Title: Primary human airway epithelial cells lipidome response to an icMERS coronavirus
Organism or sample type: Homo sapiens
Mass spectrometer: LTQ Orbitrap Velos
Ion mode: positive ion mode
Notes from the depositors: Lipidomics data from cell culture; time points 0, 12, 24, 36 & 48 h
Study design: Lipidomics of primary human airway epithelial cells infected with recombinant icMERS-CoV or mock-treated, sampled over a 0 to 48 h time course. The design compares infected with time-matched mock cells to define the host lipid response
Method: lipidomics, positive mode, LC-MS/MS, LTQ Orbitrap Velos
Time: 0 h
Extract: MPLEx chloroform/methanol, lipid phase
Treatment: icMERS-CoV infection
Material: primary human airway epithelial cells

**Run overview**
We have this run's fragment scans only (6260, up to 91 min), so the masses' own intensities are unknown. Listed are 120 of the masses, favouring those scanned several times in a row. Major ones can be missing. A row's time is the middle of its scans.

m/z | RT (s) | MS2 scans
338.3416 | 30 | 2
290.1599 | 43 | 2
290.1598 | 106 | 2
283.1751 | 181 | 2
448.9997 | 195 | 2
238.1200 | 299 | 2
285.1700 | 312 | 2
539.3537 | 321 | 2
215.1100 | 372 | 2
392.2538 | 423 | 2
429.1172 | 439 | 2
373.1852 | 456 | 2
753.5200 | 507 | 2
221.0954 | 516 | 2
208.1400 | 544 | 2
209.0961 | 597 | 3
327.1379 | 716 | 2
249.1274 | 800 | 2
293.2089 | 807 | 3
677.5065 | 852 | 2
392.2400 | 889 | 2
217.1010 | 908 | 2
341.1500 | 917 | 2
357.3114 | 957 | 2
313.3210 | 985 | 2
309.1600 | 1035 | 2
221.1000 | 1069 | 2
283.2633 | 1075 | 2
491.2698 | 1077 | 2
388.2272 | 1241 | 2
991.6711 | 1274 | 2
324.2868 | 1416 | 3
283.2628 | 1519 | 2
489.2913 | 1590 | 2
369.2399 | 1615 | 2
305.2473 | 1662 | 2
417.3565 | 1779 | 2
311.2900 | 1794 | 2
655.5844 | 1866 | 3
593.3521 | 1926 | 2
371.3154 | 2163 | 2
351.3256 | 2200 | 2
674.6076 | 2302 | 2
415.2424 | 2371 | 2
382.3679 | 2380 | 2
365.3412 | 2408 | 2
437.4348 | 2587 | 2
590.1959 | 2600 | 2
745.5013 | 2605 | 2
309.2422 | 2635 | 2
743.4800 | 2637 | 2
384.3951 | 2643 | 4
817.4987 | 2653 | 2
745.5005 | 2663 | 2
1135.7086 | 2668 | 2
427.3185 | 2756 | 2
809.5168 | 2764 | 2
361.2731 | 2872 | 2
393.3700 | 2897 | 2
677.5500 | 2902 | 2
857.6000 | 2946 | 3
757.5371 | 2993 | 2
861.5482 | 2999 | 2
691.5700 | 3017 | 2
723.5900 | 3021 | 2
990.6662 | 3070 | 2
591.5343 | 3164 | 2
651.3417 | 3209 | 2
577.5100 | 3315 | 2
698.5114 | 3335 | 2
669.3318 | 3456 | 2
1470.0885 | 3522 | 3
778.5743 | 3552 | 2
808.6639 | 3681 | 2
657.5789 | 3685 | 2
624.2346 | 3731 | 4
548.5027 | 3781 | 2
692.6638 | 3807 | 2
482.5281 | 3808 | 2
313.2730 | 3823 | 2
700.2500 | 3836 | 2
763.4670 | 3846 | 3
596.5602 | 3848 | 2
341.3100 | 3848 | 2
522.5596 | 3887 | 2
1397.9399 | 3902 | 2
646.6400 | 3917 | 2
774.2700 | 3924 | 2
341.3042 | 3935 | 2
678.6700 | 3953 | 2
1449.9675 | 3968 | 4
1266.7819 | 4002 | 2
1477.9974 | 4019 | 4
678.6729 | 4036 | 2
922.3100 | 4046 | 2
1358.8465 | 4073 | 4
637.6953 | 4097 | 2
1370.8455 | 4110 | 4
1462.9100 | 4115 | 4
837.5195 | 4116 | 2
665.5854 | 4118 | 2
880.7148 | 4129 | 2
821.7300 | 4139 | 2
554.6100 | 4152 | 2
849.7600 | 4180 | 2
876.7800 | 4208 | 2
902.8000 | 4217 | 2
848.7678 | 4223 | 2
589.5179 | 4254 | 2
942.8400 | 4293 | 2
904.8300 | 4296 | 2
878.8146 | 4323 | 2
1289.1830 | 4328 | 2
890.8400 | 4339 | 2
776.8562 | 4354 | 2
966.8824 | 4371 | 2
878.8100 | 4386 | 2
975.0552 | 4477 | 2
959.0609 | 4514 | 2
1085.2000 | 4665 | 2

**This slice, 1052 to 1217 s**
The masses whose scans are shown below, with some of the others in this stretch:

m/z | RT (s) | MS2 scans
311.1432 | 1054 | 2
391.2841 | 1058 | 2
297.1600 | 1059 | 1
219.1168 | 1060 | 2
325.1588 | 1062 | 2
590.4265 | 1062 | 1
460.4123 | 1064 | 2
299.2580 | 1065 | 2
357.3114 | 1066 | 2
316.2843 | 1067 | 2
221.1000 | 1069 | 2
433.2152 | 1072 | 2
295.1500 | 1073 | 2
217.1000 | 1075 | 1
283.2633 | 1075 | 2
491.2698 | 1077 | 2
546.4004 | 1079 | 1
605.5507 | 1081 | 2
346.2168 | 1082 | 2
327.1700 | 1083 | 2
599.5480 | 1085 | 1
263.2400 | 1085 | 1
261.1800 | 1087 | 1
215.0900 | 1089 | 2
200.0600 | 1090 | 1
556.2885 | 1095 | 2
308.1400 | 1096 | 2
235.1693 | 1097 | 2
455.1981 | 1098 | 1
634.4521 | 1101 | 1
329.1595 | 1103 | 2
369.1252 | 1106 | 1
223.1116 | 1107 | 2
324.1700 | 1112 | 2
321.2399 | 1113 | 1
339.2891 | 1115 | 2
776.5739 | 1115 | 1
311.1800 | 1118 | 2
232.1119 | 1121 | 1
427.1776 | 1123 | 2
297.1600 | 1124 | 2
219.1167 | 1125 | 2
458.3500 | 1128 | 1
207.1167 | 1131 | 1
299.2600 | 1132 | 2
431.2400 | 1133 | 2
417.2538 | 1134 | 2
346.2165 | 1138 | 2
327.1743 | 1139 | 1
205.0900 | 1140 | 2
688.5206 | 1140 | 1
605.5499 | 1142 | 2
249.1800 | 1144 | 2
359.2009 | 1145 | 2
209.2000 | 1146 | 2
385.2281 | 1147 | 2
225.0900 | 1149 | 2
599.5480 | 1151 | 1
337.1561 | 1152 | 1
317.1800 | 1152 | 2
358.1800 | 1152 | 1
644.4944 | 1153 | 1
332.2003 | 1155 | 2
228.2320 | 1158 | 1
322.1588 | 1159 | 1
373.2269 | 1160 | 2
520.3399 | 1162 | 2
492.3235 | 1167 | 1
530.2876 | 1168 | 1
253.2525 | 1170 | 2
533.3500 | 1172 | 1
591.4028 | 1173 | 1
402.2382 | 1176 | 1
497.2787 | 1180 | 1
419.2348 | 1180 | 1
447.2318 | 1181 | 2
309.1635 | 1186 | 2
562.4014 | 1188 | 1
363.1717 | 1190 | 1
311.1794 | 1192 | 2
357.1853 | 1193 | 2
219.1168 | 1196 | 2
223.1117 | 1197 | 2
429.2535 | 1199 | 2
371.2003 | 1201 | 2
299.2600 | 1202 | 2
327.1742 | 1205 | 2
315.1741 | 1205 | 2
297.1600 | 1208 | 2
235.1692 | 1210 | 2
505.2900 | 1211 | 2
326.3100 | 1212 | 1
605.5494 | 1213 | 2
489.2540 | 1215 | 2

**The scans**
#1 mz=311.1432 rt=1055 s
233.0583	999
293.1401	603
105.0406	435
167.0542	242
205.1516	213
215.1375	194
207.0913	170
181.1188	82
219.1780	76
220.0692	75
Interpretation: The ion is C23H19O+. This scan alone may not settle the call. Much of the strong signal is not assigned to this ion.

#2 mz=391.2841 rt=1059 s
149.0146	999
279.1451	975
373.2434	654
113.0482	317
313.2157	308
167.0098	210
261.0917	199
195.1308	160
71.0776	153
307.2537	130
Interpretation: The ion is C24H39O4+. This scan alone may not settle the call. Much of the strong signal is not assigned to this ion.

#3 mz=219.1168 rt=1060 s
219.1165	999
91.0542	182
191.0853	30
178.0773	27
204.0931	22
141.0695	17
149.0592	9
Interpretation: Ion formula probably C17H15+.
Assigned peaks: 91.0542 C7H7+; 141.0695 C11H9+; 178.0773 C14H10+•; 191.0853 C15H11+; 204.0931 C16H12+•; 219.1165 precursor

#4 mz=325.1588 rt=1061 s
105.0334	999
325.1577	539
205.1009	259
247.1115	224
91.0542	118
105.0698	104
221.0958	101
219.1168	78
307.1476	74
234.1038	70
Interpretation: The ion is C24H21O+.
Assigned peaks: 91.0542 C7H7+; 105.0334 C7H5O+; 105.0698 C8H9+; 205.1009 C16H13+; 219.1168 C17H15+; 221.0958 C16H13O+; 247.1115 C18H15O+; 307.1476 C24H19+; 325.1577 precursor

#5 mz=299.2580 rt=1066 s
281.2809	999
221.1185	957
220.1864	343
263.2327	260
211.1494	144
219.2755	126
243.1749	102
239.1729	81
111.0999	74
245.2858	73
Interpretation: Ion formula probably C18H35O3+. This ion alone may not settle the call. Much of the strong signal is not assigned to this ion.

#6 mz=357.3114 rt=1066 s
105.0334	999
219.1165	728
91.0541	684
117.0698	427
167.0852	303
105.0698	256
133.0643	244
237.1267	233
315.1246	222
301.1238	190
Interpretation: Ion formula probably C20H41N2O3+. This ion alone may not settle the call.
Assigned peaks: 91.0541 C7H7+; 105.0334 C7H5O+; 105.0698 C8H9+; 117.0698 C9H9+; 133.0643 C9H9O+

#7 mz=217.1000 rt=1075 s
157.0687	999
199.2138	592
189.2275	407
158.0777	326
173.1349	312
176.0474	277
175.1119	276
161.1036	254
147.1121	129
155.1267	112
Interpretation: Ion formula probably C17H13+. May be an in-source fragment. Much of the strong signal is not assigned to this ion.

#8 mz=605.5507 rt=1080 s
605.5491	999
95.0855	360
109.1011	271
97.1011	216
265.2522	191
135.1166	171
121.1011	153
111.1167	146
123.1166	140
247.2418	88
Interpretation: The ion is C39H73O4+. Class: Glycerolipids.
Assigned peaks: 95.0855 C7H11+; 97.1011 C7H13+; 109.1011 C8H13+; 111.1167 C8H15+; 121.1011 C9H13+; 123.1166 C9H15+; 135.1166 C10H15+; 247.2418 C18H31+; 265.2522 C18H33O+; 605.5491 precursor

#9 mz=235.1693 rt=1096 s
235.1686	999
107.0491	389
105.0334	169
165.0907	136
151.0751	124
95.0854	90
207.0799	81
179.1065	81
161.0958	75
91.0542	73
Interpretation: Likely formula C15H22O2 ([M+H]+, ion C15H23O2+).
Assigned peaks: 91.0542 C7H7+; 95.0854 C7H11+; 105.0334 C7H5O+; 107.0491 C7H7O+; 151.0751 C9H11O2+; 161.0958 C11H13O+; 165.0907 C10H13O2+; 179.1065 C11H15O2+; 235.1686 precursor

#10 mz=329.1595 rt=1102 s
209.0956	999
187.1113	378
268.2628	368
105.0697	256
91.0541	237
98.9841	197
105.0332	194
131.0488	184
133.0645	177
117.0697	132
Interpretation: Low-mass fragments fit 117.0697 C9H9+, 105.0697 C8H9+, 91.0541 C7H7+. Often a marker: 91.0541 (benzyl or tropylium); isomers are possible.

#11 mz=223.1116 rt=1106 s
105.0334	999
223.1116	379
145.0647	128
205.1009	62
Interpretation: Likely formula C16H14O ([M+H]+, ion C16H15O+).
Assigned peaks: 105.0334 C7H5O+; 145.0647 C10H9O+; 205.1009 C16H13+; 223.1116 precursor

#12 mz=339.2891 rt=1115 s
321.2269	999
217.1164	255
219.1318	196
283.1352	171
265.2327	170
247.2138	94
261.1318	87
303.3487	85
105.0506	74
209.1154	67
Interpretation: The ion is C21H39O3+. This scan alone may not settle the call. Much of the strong signal is not assigned to this ion.

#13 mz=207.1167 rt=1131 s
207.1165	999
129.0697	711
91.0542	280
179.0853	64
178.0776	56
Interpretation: The ion is C16H15+.
Assigned peaks: 91.0542 C7H7+; 129.0697 C10H9+; 179.0853 C14H11+; 207.1165 precursor

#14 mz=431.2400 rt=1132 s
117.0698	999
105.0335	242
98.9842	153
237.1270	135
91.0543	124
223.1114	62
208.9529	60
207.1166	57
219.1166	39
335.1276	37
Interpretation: Low-mass fragments fit 117.0698 C9H9+, 91.0543 C7H7+. Tentative formulas, best first: C18H40O9P+, score 0.19.

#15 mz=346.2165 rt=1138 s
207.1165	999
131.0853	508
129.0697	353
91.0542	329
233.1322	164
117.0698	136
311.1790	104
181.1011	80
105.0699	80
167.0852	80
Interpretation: Ion formula probably C24H28NO+.
Assigned peaks: 91.0542 C7H7+; 105.0699 C8H9+; 117.0698 C9H9+; 129.0697 C10H9+; 131.0853 C10H11+; 167.0852 C13H11+; 181.1011 C14H13+; 207.1165 C16H15+; 233.1322 C18H17+; 311.1790 C24H23+

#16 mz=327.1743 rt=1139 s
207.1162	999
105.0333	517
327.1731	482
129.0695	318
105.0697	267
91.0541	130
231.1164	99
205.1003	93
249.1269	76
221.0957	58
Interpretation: The ion is C24H23O+.
Assigned peaks: 91.0541 C7H7+; 105.0333 C7H5O+; 105.0697 C8H9+; 129.0695 C10H9+; 205.1003 C16H13+; 207.1162 C16H15+; 221.0957 C16H13O+; 231.1164 C18H15+; 249.1269 C18H17O+; 327.1731 precursor

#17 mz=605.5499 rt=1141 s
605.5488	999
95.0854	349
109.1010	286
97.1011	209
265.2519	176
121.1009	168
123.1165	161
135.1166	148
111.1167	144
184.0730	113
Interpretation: Level 4: C39H73O4+.
Assigned peaks: 95.0854 C7H11+; 97.1011 C7H13+; 109.1010 C8H13+; 111.1167 C8H15+; 121.1009 C9H13+; 123.1165 C9H15+; 135.1166 C10H15+; 265.2519 C18H33O+; 605.5488 precursor

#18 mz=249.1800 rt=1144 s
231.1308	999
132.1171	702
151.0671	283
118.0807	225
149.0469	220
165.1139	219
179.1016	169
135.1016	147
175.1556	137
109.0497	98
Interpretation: Low-mass fragments fit 135.1016 C6H15O3+.

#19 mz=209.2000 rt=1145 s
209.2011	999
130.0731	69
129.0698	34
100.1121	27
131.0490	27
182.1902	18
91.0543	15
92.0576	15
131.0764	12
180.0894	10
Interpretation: Ion formula probably C13H25N2+. The call may need more than this one scan.

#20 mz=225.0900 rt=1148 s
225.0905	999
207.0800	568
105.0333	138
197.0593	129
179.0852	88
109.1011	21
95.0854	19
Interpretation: Likely formula C15H12O2 ([M+H]+, ion C15H13O2+).
Assigned peaks: 105.0333 C7H5O+; 179.0852 C14H11+; 197.0593 C13H9O2+; 207.0800 C15H11O+; 225.0905 precursor

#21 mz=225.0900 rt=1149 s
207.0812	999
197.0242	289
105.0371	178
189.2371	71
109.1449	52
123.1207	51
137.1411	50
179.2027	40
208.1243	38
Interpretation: Likely formula C15H12O2 ([M+H]+, ion C15H13O2+).
Assigned peaks: 207.0812 C15H11O+

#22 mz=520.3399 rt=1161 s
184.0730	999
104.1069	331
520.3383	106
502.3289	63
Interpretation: LPC 18:2, C26H50NO7P, [M+H]+; lysophosphatidylcholine by its class-specific fragments.
Assigned peaks: 104.1069 C5H14NO+; 184.0730 C5H15NO4P+; 502.3289 C26H49NO6P+; 520.3383 precursor

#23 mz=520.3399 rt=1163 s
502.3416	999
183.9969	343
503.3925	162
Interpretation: The ion is C26H51NO7P+. This scan alone may not settle the call. Much of the strong signal is not assigned to this ion.

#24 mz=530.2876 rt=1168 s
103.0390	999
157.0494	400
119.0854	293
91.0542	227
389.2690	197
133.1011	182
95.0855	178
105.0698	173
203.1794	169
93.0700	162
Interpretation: Likely formula C26H44NO8P ([M+H]+, ion C26H45NO8P+). Class: Glycerophospholipids.
Assigned peaks: 91.0542 C7H7+; 93.0700 C7H9+; 95.0855 C7H11+; 103.0390 C4H7O3+; 105.0698 C8H9+; 119.0854 C9H11+; 133.1011 C10H13+; 157.0494 C7H9O4+; 203.1794 C15H23+; 389.2690 C24H37O4+
Candidates for C26H44NO8P [M+H]+, with the chance of each: CCCCCC=CCC=CCC=CCC=CCCCC(=O)OCC(COP(=O)(O)OCCN)OC=O (in silico): 0.07; CCCCCC=CCC=CCC=CCC=CCCCC(=O)OC(COC=O)COP(=O)(O)OCCN (in silico): 0.06; something else: 0.87

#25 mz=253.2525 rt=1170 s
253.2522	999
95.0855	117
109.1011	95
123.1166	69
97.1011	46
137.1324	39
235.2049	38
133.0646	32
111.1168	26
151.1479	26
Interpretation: The ion is C17H33O+.
Assigned peaks: 95.0855 C7H11+; 97.1011 C7H13+; 109.1011 C8H13+; 111.1168 C8H15+; 123.1166 C9H15+; 137.1324 C10H17+; 151.1479 C11H19+; 253.2522 precursor

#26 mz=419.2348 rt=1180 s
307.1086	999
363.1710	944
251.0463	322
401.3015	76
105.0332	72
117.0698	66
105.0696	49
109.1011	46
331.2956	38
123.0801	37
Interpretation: Likely formula C24H35O4P ([M+H]+, ion C24H36O4P+). Class: Organic phosphoric acids and derivatives.
Assigned peaks: 105.0332 C7H5O+; 105.0696 C8H9+; 109.1011 C8H13+; 117.0698 C9H9+; 251.0463 C12H12O4P+; 307.1086 C16H20O4P+; 363.1710 C20H28O4P+
Candidates for C24H35O4P [M+H]+, with the chance of each: CC(C)(C)c1ccc(OP(=O)(O)Oc2ccccc2C(C)(C)C)c(C(C)(C)C)c1: 0.20; CC(C)(C)c1ccc(OP(=O)(O)Oc2ccc(C(C)(C)C)cc2C(C)(C)C)cc1 (in silico): 0.05; something else: 0.75

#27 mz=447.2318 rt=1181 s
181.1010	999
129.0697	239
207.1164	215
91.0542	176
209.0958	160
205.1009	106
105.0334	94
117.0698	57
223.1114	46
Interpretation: Low-mass fragments fit 129.0697 C10H9+, 117.0698 C9H9+, 91.0542 C7H7+. Often a marker: 91.0542 (benzyl or tropylium); isomers are possible. Tentative formulas, best first: C32H31O2+, score 0.47; C20H35N2O9+, score 0.09.

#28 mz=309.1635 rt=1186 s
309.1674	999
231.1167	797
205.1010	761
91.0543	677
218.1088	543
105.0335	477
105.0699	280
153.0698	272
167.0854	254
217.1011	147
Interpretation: The ion is C24H21+.
Assigned peaks: 91.0543 C7H7+; 105.0699 C8H9+; 153.0698 C12H9+; 167.0854 C13H11+; 205.1010 C16H13+; 217.1011 C17H13+; 218.1088 C17H14+•; 231.1167 C18H15+

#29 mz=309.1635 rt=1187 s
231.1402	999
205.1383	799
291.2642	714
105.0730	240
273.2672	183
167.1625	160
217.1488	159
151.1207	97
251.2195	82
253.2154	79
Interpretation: The ion is C24H21+. This scan alone may not settle the call. Much of the strong signal is not assigned to this ion.

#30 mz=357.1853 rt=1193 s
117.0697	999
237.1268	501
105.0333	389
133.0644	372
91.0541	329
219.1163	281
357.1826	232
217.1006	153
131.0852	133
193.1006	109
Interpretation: Likely formula C25H24O2 ([M+H]+, ion C25H25O2+).
Assigned peaks: 91.0541 C7H7+; 105.0333 C7H5O+; 117.0697 C9H9+; 131.0852 C10H11+; 133.0644 C9H9O+; 193.1006 C15H13+; 217.1006 C17H13+; 219.1163 C17H15+; 237.1268 C17H17O+; 357.1826 precursor

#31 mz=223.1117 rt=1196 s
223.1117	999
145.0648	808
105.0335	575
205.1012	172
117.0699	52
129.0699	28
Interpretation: Likely formula C16H14O ([M+H]+, ion C16H15O+).
Assigned peaks: 105.0335 C7H5O+; 117.0699 C9H9+; 145.0648 C10H9O+; 205.1012 C16H13+; 223.1117 precursor
Candidates for C16H14O [M+H]+, with the chance of each: 4-phenyl-3,4-dihydro-2H-naphthalen-1-one, O=C1CCC(c2ccccc2)c2ccccc21: 0.09; Dypnone, CC(=CC(=O)c1ccccc1)c1ccccc1: 0.07; something else: 0.84

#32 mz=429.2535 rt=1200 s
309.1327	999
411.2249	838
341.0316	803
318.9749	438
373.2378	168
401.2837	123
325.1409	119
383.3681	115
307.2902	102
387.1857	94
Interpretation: Reads as magnesium adduct ion (MgC15H39N3O9+). This scan alone may not settle the call.

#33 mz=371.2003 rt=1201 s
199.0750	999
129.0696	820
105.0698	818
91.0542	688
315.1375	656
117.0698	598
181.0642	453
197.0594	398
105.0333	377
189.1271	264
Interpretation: Precursor loses C4H8 to 315.1375. Tentative formulas, best first: C26H27O2+, score 0.87; C18H31N2O4S+, score 0.09. Under C26H27O2+: assigned product ions: 315.1375 C22H19O2+, 199.0750 C13H11O2+, 197.0594 C13H9O2+, 189.1271 C13H17O+, 181.0642 C13H9O+, 129.0696 C10H9+, 117.0698 C9H9+, 105.0698 C8H9+, 105.0333 C7H5O+, 91.0542 C7H7+.

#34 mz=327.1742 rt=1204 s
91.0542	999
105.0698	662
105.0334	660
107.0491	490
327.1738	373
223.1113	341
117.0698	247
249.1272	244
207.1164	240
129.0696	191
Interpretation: The ion is C24H23O+.
Assigned peaks: 91.0542 C7H7+; 105.0334 C7H5O+; 105.0698 C8H9+; 107.0491 C7H7O+; 117.0698 C9H9+; 129.0696 C10H9+; 207.1164 C16H15+; 223.1113 C16H15O+; 249.1272 C18H17O+; 327.1738 precursor

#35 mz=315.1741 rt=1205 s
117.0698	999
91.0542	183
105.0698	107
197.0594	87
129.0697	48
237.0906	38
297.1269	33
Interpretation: Likely formula C23H22O ([M+H]+, ion C23H23O+).
Assigned peaks: 91.0542 C7H7+; 105.0698 C8H9+; 117.0698 C9H9+; 129.0697 C10H9+
Candidates for C23H22O [M+H]+, with the chance of each: 1,2,5-triphenylpent-4-en-1-ol, OC(c1ccccc1)C(CC=Cc1ccccc1)c1ccccc1: 0.18; 1,2,5-triphenylpentan-3-one, O=C(CCc1ccccc1)C(Cc1ccccc1)c1ccccc1: 0.04; OC(CCC=Cc1ccccc1)(c1ccccc1)c1ccccc1 (in silico): 0.03; something else: 0.75

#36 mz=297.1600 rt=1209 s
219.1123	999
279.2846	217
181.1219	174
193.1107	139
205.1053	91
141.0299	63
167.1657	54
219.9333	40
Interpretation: Ion formula probably C18H21N2O2+.
Assigned peaks: 181.1219 C11H17O2+; 193.1107 C11H15NO2+•; 219.1123 C12H15N2O2+

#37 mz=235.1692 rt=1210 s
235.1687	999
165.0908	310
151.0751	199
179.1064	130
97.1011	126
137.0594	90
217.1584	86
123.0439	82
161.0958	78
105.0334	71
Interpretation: The ion is C15H23O2+.
Assigned peaks: 97.1011 C7H13+; 105.0334 C7H5O+; 123.0439 C7H7O2+; 137.0594 C8H9O2+; 151.0751 C9H11O2+; 161.0958 C11H13O+; 165.0908 C10H13O2+; 179.1064 C11H15O2+; 217.1584 C15H21O+; 235.1687 precursor

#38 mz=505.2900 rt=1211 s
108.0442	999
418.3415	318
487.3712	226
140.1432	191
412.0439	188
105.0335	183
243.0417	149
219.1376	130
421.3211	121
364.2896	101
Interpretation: Low-mass fragments fit 140.1432 C9H18N+.

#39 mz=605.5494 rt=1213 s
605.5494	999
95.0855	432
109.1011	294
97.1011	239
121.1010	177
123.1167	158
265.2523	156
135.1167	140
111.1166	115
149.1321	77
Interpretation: Likely formula C39H74O5 ([M+H-H2O]+, ion C39H73O4+). Class: Glycerolipids.
Assigned peaks: 95.0855 C7H11+; 97.1011 C7H13+; 109.1011 C8H13+; 111.1166 C8H15+; 121.1010 C9H13+; 123.1167 C9H15+; 135.1167 C10H15+; 149.1321 C11H17+; 265.2523 C18H33O+; 605.5494 precursor

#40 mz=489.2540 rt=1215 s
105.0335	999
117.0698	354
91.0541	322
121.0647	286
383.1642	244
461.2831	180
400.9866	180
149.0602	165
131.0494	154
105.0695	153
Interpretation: Low-mass fragments fit 117.0698 C9H9+, 105.0695 C8H9+, 91.0541 C7H7+. Often a marker: 91.0541 (benzyl or tropylium); isomers are possible.

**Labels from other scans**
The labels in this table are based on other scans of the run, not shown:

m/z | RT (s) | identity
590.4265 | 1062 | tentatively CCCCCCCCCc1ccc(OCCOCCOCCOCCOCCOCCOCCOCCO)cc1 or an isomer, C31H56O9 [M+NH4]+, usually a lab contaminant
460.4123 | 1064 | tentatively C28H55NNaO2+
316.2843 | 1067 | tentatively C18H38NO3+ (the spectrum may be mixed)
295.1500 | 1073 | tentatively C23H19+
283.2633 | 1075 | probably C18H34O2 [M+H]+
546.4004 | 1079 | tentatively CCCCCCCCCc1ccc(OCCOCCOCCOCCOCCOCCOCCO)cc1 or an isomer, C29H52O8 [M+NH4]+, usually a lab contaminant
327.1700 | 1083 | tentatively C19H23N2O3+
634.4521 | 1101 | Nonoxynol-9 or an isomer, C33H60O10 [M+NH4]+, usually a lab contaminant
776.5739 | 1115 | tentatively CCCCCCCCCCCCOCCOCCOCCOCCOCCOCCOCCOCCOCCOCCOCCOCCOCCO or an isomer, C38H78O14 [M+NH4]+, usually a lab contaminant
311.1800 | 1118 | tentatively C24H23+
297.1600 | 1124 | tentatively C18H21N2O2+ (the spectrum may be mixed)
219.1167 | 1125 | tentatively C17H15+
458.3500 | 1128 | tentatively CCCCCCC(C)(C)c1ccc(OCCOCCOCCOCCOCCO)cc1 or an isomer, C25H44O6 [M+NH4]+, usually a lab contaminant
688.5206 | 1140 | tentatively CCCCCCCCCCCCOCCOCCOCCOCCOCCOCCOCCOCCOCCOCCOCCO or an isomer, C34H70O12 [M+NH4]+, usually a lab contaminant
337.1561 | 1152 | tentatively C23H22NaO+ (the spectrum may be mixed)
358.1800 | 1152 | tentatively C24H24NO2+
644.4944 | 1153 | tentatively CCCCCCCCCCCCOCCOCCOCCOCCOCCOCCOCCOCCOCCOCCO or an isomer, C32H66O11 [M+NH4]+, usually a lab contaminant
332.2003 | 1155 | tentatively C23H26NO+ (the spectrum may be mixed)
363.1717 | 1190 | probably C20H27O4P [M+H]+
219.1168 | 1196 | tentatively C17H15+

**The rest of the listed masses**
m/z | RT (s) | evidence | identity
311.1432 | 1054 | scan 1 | probably C23H19O+ (the spectrum may be mixed)
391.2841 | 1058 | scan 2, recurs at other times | probably C24H39O4+ (the spectrum may be mixed) (perhaps background, or a peak's tail)
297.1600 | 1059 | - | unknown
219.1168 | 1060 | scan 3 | tentatively C17H15+
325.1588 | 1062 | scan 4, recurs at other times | C24H21O+ (perhaps background, or a peak's tail)
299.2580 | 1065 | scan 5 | tentatively C18H35O3+ (the spectrum may be mixed)
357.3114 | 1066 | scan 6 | tentatively C20H41N2O3+
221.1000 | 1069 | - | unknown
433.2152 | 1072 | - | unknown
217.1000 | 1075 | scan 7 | tentatively C17H13+ (the spectrum may be mixed)
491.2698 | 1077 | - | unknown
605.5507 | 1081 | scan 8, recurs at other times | C39H73O4+ (perhaps background, or a peak's tail)
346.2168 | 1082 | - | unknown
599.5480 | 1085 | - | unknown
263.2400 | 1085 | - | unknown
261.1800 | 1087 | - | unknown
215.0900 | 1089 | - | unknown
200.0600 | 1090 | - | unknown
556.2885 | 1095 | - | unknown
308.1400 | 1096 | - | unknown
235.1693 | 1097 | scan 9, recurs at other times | probably C15H22O2 [M+H]+ (perhaps background, or a peak's tail)
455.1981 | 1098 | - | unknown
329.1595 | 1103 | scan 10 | unknown
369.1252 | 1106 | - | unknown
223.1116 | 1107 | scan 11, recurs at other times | probably C16H14O [M+H]+ (perhaps background, or a peak's tail)
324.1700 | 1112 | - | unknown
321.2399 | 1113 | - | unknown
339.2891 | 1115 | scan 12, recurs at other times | probably C21H39O3+ (the spectrum may be mixed) (perhaps background, or a peak's tail)
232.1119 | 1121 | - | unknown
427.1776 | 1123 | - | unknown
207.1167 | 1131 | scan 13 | C16H15+
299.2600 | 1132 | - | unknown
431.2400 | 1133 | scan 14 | unknown
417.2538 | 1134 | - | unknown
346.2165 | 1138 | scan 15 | tentatively C24H28NO+
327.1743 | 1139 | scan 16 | C24H23O+
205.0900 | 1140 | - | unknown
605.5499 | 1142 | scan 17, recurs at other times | C39H73O4+ (perhaps background, or a peak's tail)
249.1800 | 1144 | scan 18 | unknown
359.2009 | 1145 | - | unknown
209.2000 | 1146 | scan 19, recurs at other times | tentatively C13H25N2+ (perhaps background, or a peak's tail)
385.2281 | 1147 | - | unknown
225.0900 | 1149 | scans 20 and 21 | probably C15H12O2 [M+H]+
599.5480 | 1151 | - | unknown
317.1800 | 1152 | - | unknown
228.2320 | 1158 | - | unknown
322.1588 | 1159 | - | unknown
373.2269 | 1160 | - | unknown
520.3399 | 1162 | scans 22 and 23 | LPC 18:2, C26H50NO7P [M+H]+
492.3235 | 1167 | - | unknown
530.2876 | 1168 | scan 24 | probably C26H44NO8P [M+H]+
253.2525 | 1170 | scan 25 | C17H33O+
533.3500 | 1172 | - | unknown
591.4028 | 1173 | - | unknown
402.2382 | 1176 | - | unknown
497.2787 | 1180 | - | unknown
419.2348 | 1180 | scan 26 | probably C24H35O4P [M+H]+
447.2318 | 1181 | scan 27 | unknown
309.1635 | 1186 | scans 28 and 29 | C24H21+
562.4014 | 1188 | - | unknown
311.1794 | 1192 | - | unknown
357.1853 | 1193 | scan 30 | probably C25H24O2 [M+H]+
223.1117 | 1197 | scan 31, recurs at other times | probably C16H14O [M+H]+ (perhaps background, or a peak's tail)
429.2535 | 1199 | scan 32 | probably a magnesium adduct ion
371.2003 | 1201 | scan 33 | unknown
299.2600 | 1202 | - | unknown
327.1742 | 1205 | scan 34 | C24H23O+
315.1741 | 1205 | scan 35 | probably C23H22O [M+H]+
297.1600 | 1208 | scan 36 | tentatively C18H21N2O2+
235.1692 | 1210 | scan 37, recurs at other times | C15H23O2+ (perhaps background, or a peak's tail)
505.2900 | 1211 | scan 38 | unknown
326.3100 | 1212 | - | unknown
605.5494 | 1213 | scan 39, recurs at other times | probably C39H74O5 [M+H-H2O]+ (perhaps background, or a peak's tail)
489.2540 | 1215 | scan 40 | unknown